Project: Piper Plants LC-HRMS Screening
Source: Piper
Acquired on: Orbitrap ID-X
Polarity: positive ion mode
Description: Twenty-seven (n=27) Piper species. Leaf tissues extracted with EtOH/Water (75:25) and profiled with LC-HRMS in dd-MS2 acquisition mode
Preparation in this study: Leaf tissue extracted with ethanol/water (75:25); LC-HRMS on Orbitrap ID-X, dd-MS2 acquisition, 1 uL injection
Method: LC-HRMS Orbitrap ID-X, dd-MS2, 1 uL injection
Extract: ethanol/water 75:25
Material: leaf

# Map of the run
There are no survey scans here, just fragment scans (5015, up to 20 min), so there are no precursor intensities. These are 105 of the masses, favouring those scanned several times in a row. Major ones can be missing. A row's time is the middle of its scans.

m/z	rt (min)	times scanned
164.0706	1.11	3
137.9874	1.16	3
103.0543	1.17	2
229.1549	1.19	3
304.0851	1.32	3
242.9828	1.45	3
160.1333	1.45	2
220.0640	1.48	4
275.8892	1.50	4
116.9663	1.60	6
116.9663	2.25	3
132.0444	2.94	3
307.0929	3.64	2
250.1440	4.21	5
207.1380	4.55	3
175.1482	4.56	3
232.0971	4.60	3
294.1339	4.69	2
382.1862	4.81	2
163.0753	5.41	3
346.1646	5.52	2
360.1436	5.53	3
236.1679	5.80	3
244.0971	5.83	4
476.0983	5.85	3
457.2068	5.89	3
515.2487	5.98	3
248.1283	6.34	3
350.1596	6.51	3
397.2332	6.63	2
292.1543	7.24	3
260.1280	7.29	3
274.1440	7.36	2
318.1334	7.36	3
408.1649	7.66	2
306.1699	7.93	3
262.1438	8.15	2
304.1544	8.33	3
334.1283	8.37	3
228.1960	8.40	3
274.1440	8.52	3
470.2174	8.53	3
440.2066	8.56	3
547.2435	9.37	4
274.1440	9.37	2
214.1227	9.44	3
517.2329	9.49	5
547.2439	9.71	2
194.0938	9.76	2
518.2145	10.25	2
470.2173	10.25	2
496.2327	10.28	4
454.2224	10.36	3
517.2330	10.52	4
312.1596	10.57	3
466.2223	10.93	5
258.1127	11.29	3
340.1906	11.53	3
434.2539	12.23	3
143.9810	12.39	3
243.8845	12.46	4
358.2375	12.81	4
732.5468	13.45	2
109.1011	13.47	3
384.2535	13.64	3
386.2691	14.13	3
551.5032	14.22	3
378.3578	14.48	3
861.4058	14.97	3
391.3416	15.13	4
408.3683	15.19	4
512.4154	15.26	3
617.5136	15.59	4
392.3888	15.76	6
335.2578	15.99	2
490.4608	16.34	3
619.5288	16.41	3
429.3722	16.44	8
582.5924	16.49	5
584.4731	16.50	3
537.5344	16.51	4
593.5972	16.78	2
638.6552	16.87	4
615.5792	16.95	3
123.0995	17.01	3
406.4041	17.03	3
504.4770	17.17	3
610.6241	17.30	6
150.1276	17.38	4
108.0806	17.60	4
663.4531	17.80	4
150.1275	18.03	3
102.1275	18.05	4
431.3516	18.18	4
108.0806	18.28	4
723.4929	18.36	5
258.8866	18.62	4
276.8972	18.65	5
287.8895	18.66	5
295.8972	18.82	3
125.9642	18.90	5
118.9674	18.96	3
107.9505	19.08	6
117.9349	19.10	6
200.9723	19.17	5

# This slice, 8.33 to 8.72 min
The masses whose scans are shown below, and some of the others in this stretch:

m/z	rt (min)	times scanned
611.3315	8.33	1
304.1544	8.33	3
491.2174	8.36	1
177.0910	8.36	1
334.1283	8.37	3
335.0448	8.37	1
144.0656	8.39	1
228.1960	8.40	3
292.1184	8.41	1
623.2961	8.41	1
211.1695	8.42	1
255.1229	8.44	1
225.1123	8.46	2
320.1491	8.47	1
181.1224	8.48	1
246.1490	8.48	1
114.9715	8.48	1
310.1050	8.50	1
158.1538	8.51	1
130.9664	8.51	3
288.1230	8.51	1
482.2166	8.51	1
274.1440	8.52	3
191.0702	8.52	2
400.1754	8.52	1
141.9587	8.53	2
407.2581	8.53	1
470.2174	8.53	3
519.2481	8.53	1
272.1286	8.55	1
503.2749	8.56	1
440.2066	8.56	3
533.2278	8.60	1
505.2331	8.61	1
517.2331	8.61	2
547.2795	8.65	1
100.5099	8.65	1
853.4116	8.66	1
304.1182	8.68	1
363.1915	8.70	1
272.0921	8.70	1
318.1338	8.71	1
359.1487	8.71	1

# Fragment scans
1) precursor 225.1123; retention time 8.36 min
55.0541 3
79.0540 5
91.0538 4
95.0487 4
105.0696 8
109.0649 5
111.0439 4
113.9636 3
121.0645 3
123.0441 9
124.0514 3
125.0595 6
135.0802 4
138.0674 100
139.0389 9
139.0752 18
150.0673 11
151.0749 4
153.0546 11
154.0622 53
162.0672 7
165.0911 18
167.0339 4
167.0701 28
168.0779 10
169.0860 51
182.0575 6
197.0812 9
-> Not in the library, but it fragments like Methyl beta-orcinolcarboxylate (COC(=O)c1c(C)cc(O)c(C)c1O) offset by +28.0313 = +C2H4. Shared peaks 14, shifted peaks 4. Likely C12H16O4, observed as [M+H]+. The link is tentative.
Peaks:
- 197.0812 C10H13O4+ (loss of C2H4)
- 169.0860 C9H13O3+ (loss of C3H4O)
- 168.0779 C9H12O3+•
- 167.0701 C9H11O3+ (loss of C3H6O)
- 167.0339 C8H7O4+ (loss of C4H10)
- 165.0911 C10H13O2+ (loss of C2H4O2)
- 154.0622 C8H10O3+•
- 153.0546 C8H9O3+ (loss of C4H8O)
- 151.0749 C9H11O2+ (loss of C3H6O2)
- 150.0673 C9H10O2+•
- 139.0752 C8H11O2+ (loss of C4H6O2)
- 139.0389 C7H7O3+ (loss of C5H10O)
- 138.0674 C8H10O2+•
- 125.0595 C7H9O2+
- 123.0441 C7H7O2+
- 121.0645 C8H9O+
- 111.0439 C6H7O2+
- 109.0649 C7H9O+
- 95.0487 C6H7O+
- 79.0540 C6H7+

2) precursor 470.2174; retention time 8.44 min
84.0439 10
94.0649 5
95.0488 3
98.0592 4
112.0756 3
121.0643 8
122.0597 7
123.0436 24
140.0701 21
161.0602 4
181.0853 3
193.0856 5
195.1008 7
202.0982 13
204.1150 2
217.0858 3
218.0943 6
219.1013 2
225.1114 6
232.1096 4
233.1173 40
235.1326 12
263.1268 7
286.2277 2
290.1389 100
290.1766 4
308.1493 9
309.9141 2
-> Best ion formula, uncertain: C26H32NO7+.
Peaks:
- 308.1493 C16H22NO5+
- 290.1389 C16H20NO4+
- 263.1268 C15H19O4+
- 235.1326 C14H19O3+
- 233.1173 C14H17O3+
- 225.1114 C12H17O4+
- 202.0982 C13H14O2+•
- 195.1008 C11H15O3+
- 193.0856 C11H13O3+
- 161.0602 C10H9O2+
- 140.0701 C7H10NO2+
- 123.0436 C7H7O2+
- 122.0597 C7H8NO+
- 121.0643 C8H9O+
- 98.0592 C5H8NO+
- 94.0649 C6H8N+
- 84.0439 C4H6NO+

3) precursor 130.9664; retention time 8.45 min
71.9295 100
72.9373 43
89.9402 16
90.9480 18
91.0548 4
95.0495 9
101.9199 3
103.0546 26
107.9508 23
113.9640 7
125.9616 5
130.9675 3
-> Reads as inorganic or metal-containing ion.

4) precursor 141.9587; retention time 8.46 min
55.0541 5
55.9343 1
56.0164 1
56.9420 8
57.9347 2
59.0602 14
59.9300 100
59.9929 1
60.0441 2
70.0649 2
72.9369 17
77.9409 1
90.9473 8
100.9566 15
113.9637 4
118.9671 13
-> Reads as inorganic or metal-containing ion.

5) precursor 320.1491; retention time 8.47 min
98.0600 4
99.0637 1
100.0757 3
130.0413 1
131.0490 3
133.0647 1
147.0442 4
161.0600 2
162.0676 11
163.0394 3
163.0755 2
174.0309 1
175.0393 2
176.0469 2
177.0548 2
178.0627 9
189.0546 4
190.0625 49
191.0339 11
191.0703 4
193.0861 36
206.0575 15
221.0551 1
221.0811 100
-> Dihydropiplartine, C17H21NO5, [M+H]+, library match (level 2). SMILES COc1cc(C=CC(=O)N2CCCCC2=O)cc(OC)c1OC A positional isomer or stereoisomer could give the same spectrum.
Peaks:
- 221.0811 C12H13O4+ from *C(=O)C=Cc1cc(OC)c(OC)c(OC)c1
- 206.0575 C11H10O4+•
- 193.0861 C11H13O3+ from *C=Cc1cc(OC)c(OC)c(OC)c1
- 190.0625 C11H10O3+•
- 189.0546 C11H9O3+
- 177.0548 C10H9O3+ feruloyl acylium
- 175.0393 C10H7O3+
- 163.0394 C9H7O3+ caffeoyl acylium
- 162.0676 C10H10O2+•
- 161.0600 C10H9O2+
- 147.0442 C9H7O2+ coumaroyl acylium

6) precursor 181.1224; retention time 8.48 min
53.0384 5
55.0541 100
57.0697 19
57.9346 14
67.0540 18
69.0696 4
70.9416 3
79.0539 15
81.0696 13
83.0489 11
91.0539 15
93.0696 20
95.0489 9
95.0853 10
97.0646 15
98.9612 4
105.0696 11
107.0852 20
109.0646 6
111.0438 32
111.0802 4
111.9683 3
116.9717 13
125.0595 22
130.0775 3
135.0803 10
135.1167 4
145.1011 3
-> C11H17O2+; most likely C11H16O2 as [M+H]+. No structure assigned.
Peaks:
- 135.1167 C10H15+ (loss of CH2O2)
- 135.0803 C9H11O+ (loss of C2H6O)
- 125.0595 C7H9O2+ (loss of C4H8)
- 111.0438 C6H7O2+ (loss of C5H10)
- 109.0646 C7H9O+ (loss of C4H8O)
- 107.0852 C8H11+ (loss of C3H6O2)
- 105.0696 C8H9+ (loss of C3H8O2)
- 97.0646 C6H9O+ (loss of C5H8O)
- 95.0853 C7H11+ (loss of C4H6O2)
- 95.0489 C6H7O+ (loss of C5H10O)
- 93.0696 C7H9+ (loss of C4H8O2)
- 91.0539 C7H7+ (loss of C4H10O2)
- 83.0489 C5H7O+ (loss of C6H10O)
- 81.0696 C6H9+
- 79.0539 C6H7+
- 69.0696 C5H9+
- 67.0540 C5H7+
- 57.0697 C4H9+
- 55.0541 C4H7+
- 53.0384 C4H5+

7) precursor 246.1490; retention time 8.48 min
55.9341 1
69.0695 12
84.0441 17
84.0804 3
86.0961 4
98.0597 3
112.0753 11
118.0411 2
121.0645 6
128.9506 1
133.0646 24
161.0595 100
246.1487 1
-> Tentatively 3-(4-methoxyphenyl)-1-piperidin-1-ylprop-2-en-1-one, COc1ccc(C=CC(=O)N2CCCCC2)cc1 (C15H19NO2, [M+H]+). Likely class: Cinnamic acids and derivatives.
Ranked candidates for C15H19NO2 [M+H]+:
- 3-(4-methoxyphenyl)-1-piperidin-1-ylprop-2-en-1-one, COc1ccc(C=CC(=O)N2CCCCC2)cc1 (57%)
- none of these (43%)
Peaks:
- 246.1487 C15H20NO2+ precursor
- 161.0595 C10H9O2+ (loss of C5H11N)
- 133.0646 C9H9O+
- 121.0645 C8H9O+
- 112.0753 C6H10NO+
- 86.0961 C5H12N+
- 84.0441 C4H6NO+
- 69.0695 C5H9+

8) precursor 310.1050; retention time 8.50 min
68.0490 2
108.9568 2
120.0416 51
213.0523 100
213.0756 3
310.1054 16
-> Best ion formula, uncertain: C16H17NNaO4+.
Peaks:
- 310.1054 C16H17NNaO4+ precursor
- 213.0523 C11H10NaO3+ (loss of C5H7NO)
- 120.0416 C5H7NNaO+

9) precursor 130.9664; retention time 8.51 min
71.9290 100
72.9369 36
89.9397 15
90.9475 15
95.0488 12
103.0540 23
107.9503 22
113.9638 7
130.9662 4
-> Reads as inorganic or metal-containing ion.

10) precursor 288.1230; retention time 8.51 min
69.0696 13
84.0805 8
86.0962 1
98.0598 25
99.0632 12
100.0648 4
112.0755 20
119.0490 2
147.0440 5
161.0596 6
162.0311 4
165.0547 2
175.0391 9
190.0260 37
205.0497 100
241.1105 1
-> C16H18NO4+; most likely C16H17NO4 as [M+H]+. No structure assigned.
Ranked candidates for C16H17NO4 [M+H]+:
- COc1cc2c(cc1C=CC(=O)N1C=CCCC1)OCO2 (in silico) (12%)
- COc1cc(C=CC(=O)N2C=CCCC2)cc2c1OCO2 (7%)
- none of these (81%)
Peaks:
- 205.0497 C11H9O4+ (loss of C5H9N)
- 190.0260 C10H6O4+•
- 175.0391 C10H7O3+
- 161.0596 C10H9O2+
- 147.0440 C9H7O2+
- 112.0755 C6H10NO+
- 98.0598 C5H8NO+
- 84.0805 C5H10N+
- 69.0696 C5H9+

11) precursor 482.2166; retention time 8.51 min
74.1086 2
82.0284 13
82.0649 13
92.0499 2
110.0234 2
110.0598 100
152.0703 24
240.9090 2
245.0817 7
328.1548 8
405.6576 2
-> Small ions: 152.0703 C8H10NO2+, 110.0598 C6H8NO+, 82.0649 C5H8N+, 82.0284 C4H4NO+.

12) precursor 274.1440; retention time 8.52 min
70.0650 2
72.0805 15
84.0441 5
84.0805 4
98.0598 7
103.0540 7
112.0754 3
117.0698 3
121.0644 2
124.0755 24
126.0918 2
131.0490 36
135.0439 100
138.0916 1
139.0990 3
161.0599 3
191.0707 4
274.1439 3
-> Tentatively Piperamide-C5:1, O=C(C=CCCc1ccc2c(c1)OCO2)N1CCCC1 (C16H19NO3, [M+H]+). Likely class: Benzodioxoles.
Ranked candidates for C16H19NO3 [M+H]+:
- Piperamide-C5:1, O=C(C=CCCc1ccc2c(c1)OCO2)N1CCCC1 (67%)
- none of these (33%)
Peaks:
- 274.1439 C16H20NO3+ precursor
- 135.0439 C8H7O2+
- 131.0490 C9H7O+
- 124.0755 C7H10NO+
- 103.0540 C8H7+
- 98.0598 C5H8NO+
- 84.0805 C5H10N+
- 84.0441 C4H6NO+
- 72.0805 C4H10N+

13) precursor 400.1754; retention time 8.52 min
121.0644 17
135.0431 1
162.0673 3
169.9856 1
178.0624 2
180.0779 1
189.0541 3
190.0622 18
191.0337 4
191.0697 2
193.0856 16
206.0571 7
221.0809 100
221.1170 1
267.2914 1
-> The ion is C22H26NO6+. Likely class: Cinnamic acids and derivatives.
Peaks:
- 221.0809 C12H13O4+
- 193.0856 C11H13O3+
- 191.0337 C10H7O4+
- 190.0622 C11H10O3+•
- 121.0644 C8H9O+

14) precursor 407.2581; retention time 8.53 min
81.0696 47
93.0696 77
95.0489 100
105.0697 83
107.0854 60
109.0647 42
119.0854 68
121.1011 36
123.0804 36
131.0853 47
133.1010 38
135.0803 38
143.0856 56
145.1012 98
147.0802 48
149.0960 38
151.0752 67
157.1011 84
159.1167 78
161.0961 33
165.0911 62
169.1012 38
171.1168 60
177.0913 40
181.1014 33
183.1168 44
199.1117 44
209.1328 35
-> Best ion formula, uncertain: C27H35O3+.
Peaks:
- 209.1328 C16H17+
- 199.1117 C14H15O+
- 183.1168 C14H15+
- 181.1014 C14H13+
- 177.0913 C11H13O2+
- 171.1168 C13H15+
- 169.1012 C13H13+
- 165.0911 C10H13O2+
- 161.0961 C11H13O+
- 159.1167 C12H15+
- 157.1011 C12H13+
- 151.0752 C9H11O2+
- 149.0960 C10H13O+
- 147.0802 C10H11O+
- 145.1012 C11H13+
- 143.0856 C11H11+
- 135.0803 C9H11O+
- 133.1010 C10H13+
- 131.0853 C10H11+
- 123.0804 C8H11O+
- 121.1011 C9H13+
- 119.0854 C9H11+
- 109.0647 C7H9O+
- 107.0854 C8H11+
- 105.0697 C8H9+
- 95.0489 C6H7O+
- 93.0696 C7H9+
- 81.0696 C6H9+

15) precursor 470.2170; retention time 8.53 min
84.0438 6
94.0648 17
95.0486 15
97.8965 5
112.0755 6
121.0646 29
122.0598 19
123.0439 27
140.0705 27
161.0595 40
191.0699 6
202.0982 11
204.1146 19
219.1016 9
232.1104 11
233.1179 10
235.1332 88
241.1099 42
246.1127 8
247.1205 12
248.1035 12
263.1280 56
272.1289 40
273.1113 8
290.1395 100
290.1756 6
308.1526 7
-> Best ion formula, uncertain: C26H32NO7+.
Peaks:
- 290.1756 C17H24NO3+
- 273.1113 C16H17O4+
- 263.1280 C15H19O4+
- 248.1035 C14H16O4+•
- 247.1205 C14H17NO3+•
- 246.1127 C14H16NO3+
- 241.1099 C15H15NO2+•
- 235.1332 C14H19O3+
- 219.1016 C13H15O3+
- 204.1146 C13H16O2+•
- 202.0982 C13H14O2+•
- 191.0699 C11H11O3+
- 161.0595 C10H9O2+
- 140.0705 C7H10NO2+
- 123.0439 C7H7O2+
- 122.0598 C7H8NO+
- 121.0646 C8H9O+
- 112.0755 C6H10NO+
- 95.0486 C6H7O+
- 94.0648 C6H8N+
- 84.0438 C4H6NO+

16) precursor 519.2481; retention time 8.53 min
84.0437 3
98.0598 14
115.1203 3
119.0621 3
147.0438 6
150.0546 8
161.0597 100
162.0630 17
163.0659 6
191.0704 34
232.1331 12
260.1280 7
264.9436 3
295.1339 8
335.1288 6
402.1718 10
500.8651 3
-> Best ion formula, uncertain: C30H35N2O6+.
Ranked candidates for C30H34N2O6 [M+H]+:
- C=CCOc1ccc(C2C(=C(O)c3ccc4c(c3)CC(C)O4)C(=O)C(=O)N2CCCN2CCOCC2)cc1 (34%)
- C=CCOc1cccc(C2C(=C(O)c3ccc4c(c3)CC(C)O4)C(=O)C(=O)N2CCCN2CCOCC2)c1 (3%)
- none of these (63%)
Peaks:
- 402.1718 C28H22N2O+•
- 260.1280 C15H18NO3+
- 232.1331 C14H18NO2+
- 191.0704 C11H11O3+
- 161.0597 C10H9O2+
- 150.0546 C8H8NO2+
- 147.0438 C9H7O2+
- 98.0598 C5H8NO+

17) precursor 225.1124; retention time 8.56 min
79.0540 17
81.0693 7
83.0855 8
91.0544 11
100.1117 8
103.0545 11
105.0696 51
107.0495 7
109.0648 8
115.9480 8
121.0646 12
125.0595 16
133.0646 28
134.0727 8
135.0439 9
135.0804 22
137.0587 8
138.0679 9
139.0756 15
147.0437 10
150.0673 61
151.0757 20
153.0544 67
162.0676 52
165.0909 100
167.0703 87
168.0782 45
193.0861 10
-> The ion is C12H17O4+. Likely class: Benzene and substituted derivatives.
Peaks:
- 193.0861 C11H13O3+ (loss of CH4O)
- 168.0782 C9H12O3+•
- 167.0703 C9H11O3+ (loss of C3H6O)
- 165.0909 C10H13O2+ (loss of C2H4O2)
- 162.0676 C10H10O2+•
- 153.0544 C8H9O3+ (loss of C4H8O)
- 151.0757 C9H11O2+ (loss of C3H6O2)
- 150.0673 C9H10O2+•
- 147.0437 C9H7O2+
- 139.0756 C8H11O2+ (loss of C4H6O2)
- 137.0587 C8H9O2+ (loss of C4H8O2)
- 135.0804 C9H11O+ (loss of C3H6O3)
- 135.0439 C8H7O2+ (loss of C4H10O2)
- 133.0646 C9H9O+ (loss of C3H8O3)
- 125.0595 C7H9O2+
- 121.0646 C8H9O+
- 109.0648 C7H9O+
- 107.0495 C7H7O+
- 105.0696 C8H9+
- 103.0545 C8H7+
- 91.0544 C7H7+
- 83.0855 C6H11+
- 81.0693 C6H9+
- 79.0540 C6H7+

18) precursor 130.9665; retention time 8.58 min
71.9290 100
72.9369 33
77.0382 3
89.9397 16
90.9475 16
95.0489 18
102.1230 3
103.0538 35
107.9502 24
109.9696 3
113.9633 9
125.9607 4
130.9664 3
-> Reads as inorganic or metal-containing ion.

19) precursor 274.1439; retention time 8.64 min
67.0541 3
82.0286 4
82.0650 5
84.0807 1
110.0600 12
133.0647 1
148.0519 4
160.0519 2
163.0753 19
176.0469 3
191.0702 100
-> The ion is C16H20NO3+. Likely class: Cinnamic acids and derivatives.
Peaks:
- 191.0702 C11H11O3+ (loss of C5H9N)
- 163.0753 C10H11O2+
- 110.0600 C6H8NO+
- 82.0650 C5H8N+
- 82.0286 C4H4NO+

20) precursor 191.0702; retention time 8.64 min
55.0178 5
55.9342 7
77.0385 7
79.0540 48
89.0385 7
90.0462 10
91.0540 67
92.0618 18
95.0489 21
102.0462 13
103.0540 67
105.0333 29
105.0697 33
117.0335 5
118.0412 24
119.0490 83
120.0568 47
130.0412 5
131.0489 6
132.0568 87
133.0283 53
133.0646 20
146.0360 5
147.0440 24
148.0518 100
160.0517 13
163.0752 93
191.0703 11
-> The ion is C11H11O3+. Likely class: Cinnamic acids and derivatives. Possibly formed in the source.
Peaks:
- 191.0703 C11H11O3+ precursor
- 163.0752 C10H11O2+ (loss of CO)
- 160.0517 C10H8O2+•
- 148.0518 C9H8O2+•
- 147.0440 C9H7O2+ (loss of C2H4O)
- 133.0646 C9H9O+ (loss of C2H2O2)
- 133.0283 C8H5O2+ (loss of C3H6O)
- 132.0568 C9H8O+•
- 131.0489 C9H7O+ (loss of C2H4O2)
- 120.0568 C8H8O+•
- 119.0490 C8H7O+ (loss of C3H4O2)
- 118.0412 C8H6O+•
- 117.0335 C8H5O+ (loss of C3H6O2)
- 105.0697 C8H9+ (loss of C3H2O3)
- 105.0333 C7H5O+ (loss of C4H6O2)
- 103.0540 C8H7+ (loss of C3H4O3)
- 102.0462 C8H6+•
- 95.0489 C6H7O+ (loss of C5H4O2)
- 92.0618 C7H8+•
- 91.0540 C7H7+
- 89.0385 C7H5+
- 79.0540 C6H7+
- 77.0385 C6H5+
- 55.0178 C3H3O+

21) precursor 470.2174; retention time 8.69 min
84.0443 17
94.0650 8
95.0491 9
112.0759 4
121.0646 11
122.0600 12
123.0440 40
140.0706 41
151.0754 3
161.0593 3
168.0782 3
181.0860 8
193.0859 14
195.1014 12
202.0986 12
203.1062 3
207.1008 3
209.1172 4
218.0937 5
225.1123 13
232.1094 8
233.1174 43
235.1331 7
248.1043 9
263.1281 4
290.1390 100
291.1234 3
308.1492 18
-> Best ion formula, uncertain: C26H32NO7+.
Peaks:
- 308.1492 C16H22NO5+
- 290.1390 C16H20NO4+
- 263.1281 C15H19O4+
- 235.1331 C14H19O3+
- 233.1174 C14H17O3+
- 225.1123 C12H17O4+
- 209.1172 C12H17O3+
- 202.0986 C13H14O2+•
- 195.1014 C11H15O3+
- 193.0859 C11H13O3+
- 181.0860 C10H13O3+
- 140.0706 C7H10NO2+
- 123.0440 C7H7O2+
- 122.0600 C7H8NO+
- 121.0646 C8H9O+
- 112.0759 C6H10NO+
- 95.0491 C6H7O+
- 94.0650 C6H8N+
- 84.0443 C4H6NO+

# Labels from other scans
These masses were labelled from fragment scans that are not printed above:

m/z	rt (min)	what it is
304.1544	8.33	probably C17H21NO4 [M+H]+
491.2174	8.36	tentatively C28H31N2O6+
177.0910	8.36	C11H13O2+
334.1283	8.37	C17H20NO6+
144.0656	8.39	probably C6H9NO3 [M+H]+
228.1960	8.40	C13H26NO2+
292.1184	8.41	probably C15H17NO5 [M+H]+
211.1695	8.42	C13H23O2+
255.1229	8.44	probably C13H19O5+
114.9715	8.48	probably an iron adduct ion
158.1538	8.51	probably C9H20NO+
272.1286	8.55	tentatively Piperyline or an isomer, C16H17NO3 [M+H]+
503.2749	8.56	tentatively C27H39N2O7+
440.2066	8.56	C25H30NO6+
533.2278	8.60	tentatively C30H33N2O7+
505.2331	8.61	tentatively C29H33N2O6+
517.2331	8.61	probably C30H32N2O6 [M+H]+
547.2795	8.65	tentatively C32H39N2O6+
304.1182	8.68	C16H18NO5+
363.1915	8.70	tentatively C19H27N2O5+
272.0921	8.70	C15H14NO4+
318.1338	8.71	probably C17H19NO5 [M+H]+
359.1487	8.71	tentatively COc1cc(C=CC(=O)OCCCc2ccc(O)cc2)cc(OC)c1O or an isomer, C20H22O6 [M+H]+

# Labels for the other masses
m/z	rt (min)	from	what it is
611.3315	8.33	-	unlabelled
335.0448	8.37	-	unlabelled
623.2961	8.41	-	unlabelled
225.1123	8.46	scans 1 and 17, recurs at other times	probably C12H16O4 [M+H]+ (perhaps background, or a peak's tail)
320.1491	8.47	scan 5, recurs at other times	putatively Dihydropiplartine, C17H21NO5 [M+H]+ (perhaps background, or a peak's tail)
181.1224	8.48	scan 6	probably C11H16O2 [M+H]+
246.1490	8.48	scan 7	tentatively 3-(4-methoxyphenyl)-1-piperidin-1-ylprop-2-en-1-one, C15H19NO2 [M+H]+
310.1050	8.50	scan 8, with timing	probably [M+Na]+ of the molecule that gives 288.1230 (C16H17NO4)
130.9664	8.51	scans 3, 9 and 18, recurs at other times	probably an inorganic or metal-containing ion (perhaps background, or a peak's tail)
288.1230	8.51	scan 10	probably C16H17NO4 [M+H]+
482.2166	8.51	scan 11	unlabelled
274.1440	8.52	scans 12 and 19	tentatively Piperamide-C5:1, C16H19NO3 [M+H]+
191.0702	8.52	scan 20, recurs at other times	C11H11O3+ (perhaps background, or a peak's tail)
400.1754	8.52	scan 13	C22H26NO6+
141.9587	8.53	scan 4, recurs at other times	probably an inorganic or metal-containing ion (perhaps background, or a peak's tail)
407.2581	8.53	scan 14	tentatively C27H35O3+
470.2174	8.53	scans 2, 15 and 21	tentatively C26H32NO7+
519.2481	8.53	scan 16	tentatively C30H35N2O6+
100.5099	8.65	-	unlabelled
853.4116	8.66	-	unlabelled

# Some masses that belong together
- At 8.51 min, 2 masses probably come from one molecule, C16H17NO4: 288.1230 [M+H]+ and 310.1050 [M+Na]+.